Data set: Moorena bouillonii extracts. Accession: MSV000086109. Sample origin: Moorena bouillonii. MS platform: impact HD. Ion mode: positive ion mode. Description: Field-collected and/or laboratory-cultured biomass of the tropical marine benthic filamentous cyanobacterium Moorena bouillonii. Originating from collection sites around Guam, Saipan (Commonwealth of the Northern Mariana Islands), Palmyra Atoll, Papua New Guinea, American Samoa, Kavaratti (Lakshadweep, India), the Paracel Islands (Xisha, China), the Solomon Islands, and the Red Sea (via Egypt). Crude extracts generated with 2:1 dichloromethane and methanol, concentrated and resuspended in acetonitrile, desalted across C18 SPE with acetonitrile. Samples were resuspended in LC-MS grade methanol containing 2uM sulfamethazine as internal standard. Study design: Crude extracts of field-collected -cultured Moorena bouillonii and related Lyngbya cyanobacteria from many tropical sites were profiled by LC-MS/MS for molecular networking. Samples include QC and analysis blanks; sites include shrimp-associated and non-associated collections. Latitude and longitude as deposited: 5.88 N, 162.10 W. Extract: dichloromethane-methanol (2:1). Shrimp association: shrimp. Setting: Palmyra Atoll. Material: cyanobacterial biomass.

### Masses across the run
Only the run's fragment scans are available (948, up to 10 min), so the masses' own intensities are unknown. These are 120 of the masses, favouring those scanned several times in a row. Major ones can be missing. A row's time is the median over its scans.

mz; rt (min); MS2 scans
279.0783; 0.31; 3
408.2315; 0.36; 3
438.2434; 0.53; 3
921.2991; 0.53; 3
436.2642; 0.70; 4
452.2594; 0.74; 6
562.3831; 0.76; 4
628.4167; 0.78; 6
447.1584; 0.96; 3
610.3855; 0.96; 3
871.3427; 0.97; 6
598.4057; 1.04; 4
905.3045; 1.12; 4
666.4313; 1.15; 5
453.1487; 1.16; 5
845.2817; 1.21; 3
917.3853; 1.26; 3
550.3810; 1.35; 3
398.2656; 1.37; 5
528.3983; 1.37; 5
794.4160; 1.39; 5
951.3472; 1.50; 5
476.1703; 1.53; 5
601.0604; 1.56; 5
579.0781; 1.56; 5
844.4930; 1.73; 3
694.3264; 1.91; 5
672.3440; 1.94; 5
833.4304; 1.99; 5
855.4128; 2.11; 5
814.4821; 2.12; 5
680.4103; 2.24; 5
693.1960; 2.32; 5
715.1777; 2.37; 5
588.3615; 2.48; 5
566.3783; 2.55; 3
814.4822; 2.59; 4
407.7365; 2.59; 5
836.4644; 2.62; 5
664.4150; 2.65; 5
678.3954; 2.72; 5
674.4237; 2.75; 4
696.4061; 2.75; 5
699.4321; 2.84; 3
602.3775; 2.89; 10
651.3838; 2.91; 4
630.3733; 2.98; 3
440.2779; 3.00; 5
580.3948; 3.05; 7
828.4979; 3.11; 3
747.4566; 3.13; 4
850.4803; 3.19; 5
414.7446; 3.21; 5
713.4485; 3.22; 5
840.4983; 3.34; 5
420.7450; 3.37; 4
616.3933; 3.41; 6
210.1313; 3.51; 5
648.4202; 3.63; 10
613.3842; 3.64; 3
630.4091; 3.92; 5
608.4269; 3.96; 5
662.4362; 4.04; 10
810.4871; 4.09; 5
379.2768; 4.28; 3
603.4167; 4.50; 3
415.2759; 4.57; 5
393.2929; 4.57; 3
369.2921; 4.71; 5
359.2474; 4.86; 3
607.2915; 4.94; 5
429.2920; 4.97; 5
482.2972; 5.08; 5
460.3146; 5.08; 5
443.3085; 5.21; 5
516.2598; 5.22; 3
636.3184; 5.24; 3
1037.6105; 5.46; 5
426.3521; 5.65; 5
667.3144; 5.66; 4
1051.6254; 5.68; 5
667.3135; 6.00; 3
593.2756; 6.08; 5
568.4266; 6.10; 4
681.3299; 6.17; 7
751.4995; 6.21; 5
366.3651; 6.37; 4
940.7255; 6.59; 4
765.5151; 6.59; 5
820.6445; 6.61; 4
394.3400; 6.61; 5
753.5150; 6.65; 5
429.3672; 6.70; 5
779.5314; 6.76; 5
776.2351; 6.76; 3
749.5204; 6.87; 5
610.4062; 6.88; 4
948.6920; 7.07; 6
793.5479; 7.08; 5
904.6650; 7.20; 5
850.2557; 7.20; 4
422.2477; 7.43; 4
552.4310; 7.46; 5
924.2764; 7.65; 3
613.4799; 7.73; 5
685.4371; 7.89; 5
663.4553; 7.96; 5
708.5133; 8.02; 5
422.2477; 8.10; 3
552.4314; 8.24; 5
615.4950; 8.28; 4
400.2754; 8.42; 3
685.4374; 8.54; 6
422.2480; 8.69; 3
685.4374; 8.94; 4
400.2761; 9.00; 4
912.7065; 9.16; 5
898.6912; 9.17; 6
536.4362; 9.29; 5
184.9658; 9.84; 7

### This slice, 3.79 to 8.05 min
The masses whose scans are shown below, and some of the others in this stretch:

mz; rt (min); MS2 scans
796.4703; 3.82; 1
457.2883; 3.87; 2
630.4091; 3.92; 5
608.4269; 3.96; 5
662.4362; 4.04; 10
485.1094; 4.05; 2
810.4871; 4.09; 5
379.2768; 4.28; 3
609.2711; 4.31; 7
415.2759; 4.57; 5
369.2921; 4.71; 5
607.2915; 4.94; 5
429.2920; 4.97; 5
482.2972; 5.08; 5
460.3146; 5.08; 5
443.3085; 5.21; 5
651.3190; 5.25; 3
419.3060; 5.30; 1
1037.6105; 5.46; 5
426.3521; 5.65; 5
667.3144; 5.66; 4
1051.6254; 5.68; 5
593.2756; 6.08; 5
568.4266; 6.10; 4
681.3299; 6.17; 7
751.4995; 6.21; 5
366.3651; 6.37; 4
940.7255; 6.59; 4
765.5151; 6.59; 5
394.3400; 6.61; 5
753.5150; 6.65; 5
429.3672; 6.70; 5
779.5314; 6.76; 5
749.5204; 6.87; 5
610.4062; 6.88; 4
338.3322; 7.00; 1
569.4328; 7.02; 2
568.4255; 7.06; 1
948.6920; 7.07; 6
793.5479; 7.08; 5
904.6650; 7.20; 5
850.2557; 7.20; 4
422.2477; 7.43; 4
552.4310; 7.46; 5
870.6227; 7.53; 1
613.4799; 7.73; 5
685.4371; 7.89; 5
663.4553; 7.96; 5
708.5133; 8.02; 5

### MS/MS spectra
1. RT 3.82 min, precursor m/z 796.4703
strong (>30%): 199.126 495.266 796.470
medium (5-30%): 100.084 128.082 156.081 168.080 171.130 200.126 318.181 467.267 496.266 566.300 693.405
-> By mass alone: 156.081 C11H10N+, 128.082 C5H10N3O+.

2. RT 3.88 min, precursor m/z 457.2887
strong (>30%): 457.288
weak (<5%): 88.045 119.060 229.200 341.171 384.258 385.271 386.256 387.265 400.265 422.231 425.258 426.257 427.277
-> Mass differences fit CH2O to 427.277. By mass alone: 119.060 C7H7N2+.

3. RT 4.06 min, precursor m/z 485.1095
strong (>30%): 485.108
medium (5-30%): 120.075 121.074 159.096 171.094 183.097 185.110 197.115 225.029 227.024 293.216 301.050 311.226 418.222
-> Likely siloxane background ion. This scan alone may not settle the call.

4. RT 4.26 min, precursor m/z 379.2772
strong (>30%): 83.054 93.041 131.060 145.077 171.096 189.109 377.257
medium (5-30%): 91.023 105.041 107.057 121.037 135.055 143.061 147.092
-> By mass alone: 147.092 C9H11N2+, 131.060 C8H7N2+.

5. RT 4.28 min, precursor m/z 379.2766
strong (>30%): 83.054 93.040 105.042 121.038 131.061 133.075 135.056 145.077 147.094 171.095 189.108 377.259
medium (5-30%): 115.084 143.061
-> By mass alone: 133.075 C8H9N2+, 131.061 C8H7N2+.

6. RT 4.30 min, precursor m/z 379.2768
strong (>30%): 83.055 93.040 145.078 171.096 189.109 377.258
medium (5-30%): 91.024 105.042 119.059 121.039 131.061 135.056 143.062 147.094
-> By mass alone: 131.061 C8H7N2+.

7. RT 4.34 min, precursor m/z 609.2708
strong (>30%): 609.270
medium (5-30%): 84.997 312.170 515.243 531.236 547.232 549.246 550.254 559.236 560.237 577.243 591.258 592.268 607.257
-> Best ion formula, uncertain: C34H41O10+.

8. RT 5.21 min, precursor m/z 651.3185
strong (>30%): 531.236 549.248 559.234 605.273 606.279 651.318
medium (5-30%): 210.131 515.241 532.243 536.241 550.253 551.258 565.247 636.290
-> Ion C38H43N4O6+, likely [M+H]+ of C38H42N4O6; structure open. Likely class: Tetrapyrroles and derivatives.
Fragment ions: 651.318 C38H43N4O6+ precursor; 559.234 C36H33NO5+•; 549.248 C33H33N4O4+; 536.241 C32H32N4O4+•; 532.243 C30H34N3O6+; 531.236 C30H33N3O6+•; 515.241 C30H33N3O5+•

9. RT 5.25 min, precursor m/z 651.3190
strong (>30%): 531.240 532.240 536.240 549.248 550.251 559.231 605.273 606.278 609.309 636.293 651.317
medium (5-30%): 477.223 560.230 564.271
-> Ion C38H43N4O6+, likely [M+H]+ of C38H42N4O6; structure open.
Fragment ions: 651.317 C38H43N4O6+ precursor; 636.293 C37H40N4O6+•; 560.230 C35H32N2O5+•; 549.248 C33H33N4O4+; 536.240 C32H32N4O4+•; 532.240 C37H30N3O+; 477.223 C36H29O+

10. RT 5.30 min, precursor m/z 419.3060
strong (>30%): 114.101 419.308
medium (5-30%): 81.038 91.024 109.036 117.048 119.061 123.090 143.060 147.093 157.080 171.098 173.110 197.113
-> By mass alone: 119.061 C7H7N2+.

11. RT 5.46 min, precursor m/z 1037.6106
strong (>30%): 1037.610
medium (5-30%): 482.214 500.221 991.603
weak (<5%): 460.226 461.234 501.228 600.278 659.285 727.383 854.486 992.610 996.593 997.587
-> Mass differences fit CH2O2 to 991.603.

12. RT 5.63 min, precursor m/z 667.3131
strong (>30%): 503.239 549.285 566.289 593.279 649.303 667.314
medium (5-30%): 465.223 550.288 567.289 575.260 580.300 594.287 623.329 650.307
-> Ion C38H43N4O7+, likely [M+H]+ of C38H42N4O7; structure open.
Fragment ions: 667.314 C38H43N4O7+ precursor; 649.303 C38H41N4O6+ loss of H2O; 594.287 C37H40NO6+ loss of CH3N3O; 593.279 C37H39NO6+•
Candidates for C38H42N4O7 [M+H]+, with the chance of each: 44% C=Cc1c(C)c2cc3nc(c4c5nc(cc6[nH]c(cc1[nH]2)c(C)c6CC)C(C)=C5C(=O)OC4(O)C(=O)OCC)C(CCC(=O)OCC)C3C; 6% COC(=O)CCC1=C(C)C2=NC1=CC1=NC(=Cc3[nH]c(c(=C(C)O)c3C)=CC3=NC(=C2)C(CCC(=O)OC)=C3C)C(C)=C1CCC(=O)OC; 4% CCOC(=O)CC(O)=c1c(C)c2[nH]c1=CC1=NC(=CC3=NC(=CC4=NC(=C2)C(C)=C4CCC(=O)OC)C(CCC(=O)OC)=C3C)C(C)=C1C; 46% not listed

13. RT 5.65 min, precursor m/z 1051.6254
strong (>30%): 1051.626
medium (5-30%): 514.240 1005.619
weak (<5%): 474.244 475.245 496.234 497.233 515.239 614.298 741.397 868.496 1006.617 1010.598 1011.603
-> Mass differences fit CH2O2 to 1005.619.

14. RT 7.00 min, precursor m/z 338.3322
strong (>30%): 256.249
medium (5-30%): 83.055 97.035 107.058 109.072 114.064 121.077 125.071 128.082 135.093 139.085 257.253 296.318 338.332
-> By mass alone: 128.082 C5H10N3O+, 125.071 C6H9N2O+.

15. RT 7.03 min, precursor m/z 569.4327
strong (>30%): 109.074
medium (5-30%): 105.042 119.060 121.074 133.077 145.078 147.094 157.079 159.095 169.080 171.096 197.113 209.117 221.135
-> By mass alone: 133.077 C8H9N2+, 119.060 C7H7N2+.

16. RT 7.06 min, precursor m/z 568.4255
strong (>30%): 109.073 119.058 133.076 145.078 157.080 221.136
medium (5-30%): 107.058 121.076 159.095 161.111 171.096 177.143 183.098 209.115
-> By mass alone: 133.076 C8H9N2+, 121.076 C7H9N2+.

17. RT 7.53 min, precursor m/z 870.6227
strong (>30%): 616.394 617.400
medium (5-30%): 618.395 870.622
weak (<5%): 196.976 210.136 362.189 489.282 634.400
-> A weak lead: PS 40:0, C46H90NO10P, [M+Na]+.
Fragment ions: 870.622 C46H90NNaO10P+ precursor; 616.394 C30H60NNaO8P+

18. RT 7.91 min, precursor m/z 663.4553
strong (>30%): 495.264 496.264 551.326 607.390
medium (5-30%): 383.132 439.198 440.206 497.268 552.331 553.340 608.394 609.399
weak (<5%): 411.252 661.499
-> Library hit: Tris(2,4-di-tert-butylphenyl)phosphate; C42H63O4P; [M+H]+; CC(C)(C)c1ccc(OP(=O)(Oc2ccc(C(C)(C)C)cc2C(C)(C)C)Oc2ccc(C(C)(C)C)cc2C(C)(C)C)c(C(C)(C)C)c1.
Fragment ions: 607.390 C38H56O4P+ loss of C4H8; 495.264 C30H40O4P+

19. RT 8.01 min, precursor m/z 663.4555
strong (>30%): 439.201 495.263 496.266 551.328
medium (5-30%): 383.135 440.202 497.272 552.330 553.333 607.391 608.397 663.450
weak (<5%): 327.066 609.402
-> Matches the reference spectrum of Tris(2,4-di-tert-butylphenyl)phosphate. Formula C42H63O4P, ion [M+H]+, structure CC(C)(C)c1ccc(OP(=O)(Oc2ccc(C(C)(C)C)cc2C(C)(C)C)Oc2ccc(C(C)(C)C)cc2C(C)(C)C)c(C(C)(C)C)c1.
Fragment ions: 663.450 C42H64O4P+ precursor; 607.391 C38H56O4P+ loss of C4H8; 551.328 C34H48O4P+

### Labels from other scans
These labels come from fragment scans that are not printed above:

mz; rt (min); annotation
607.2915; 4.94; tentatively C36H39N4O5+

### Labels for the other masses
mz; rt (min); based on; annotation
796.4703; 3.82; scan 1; unknown
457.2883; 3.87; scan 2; unknown
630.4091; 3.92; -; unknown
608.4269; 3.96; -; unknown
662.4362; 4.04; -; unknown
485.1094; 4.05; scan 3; probably a siloxane background ion
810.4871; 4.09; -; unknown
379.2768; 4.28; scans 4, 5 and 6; unknown
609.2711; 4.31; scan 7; tentatively C34H41O10+
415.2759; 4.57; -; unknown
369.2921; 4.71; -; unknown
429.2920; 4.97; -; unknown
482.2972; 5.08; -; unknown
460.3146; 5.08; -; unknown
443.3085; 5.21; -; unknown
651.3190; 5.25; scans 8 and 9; probably C38H42N4O6 [M+H]+
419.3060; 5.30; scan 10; unknown
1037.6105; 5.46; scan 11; unknown
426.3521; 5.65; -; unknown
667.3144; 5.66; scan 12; probably C38H42N4O7 [M+H]+
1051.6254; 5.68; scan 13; unknown
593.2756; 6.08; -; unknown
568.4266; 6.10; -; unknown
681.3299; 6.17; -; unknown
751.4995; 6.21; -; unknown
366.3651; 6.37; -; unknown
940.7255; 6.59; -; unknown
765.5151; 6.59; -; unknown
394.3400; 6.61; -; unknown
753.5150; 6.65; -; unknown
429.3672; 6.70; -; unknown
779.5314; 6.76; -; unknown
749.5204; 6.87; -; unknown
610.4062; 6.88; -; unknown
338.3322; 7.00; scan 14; unknown
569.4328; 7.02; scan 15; unknown
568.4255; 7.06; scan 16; unknown
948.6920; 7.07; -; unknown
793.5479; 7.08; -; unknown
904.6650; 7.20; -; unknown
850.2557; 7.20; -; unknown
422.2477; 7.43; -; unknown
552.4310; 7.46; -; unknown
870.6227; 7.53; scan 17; tentatively PS 40:0, C46H90NO10P [M+Na]+
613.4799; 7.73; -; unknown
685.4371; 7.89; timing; probably [M+Na]+ of the molecule that gives 663.4553 (putatively Tris(2,4-di-tert-butylphenyl)phosphate), usually a lab contaminant
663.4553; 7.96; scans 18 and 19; putatively Tris(2,4-di-tert-butylphenyl)phosphate, C42H63O4P [M+H]+, usually a lab contaminant
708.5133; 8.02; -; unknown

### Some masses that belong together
- At 7.96 min, 2 masses probably come from one molecule, putatively Tris(2,4-di-tert-butylphenyl)phosphate (C42H63O4P), usually a lab contaminant: 663.4553 [M+H]+ and 685.4371 [M+Na]+.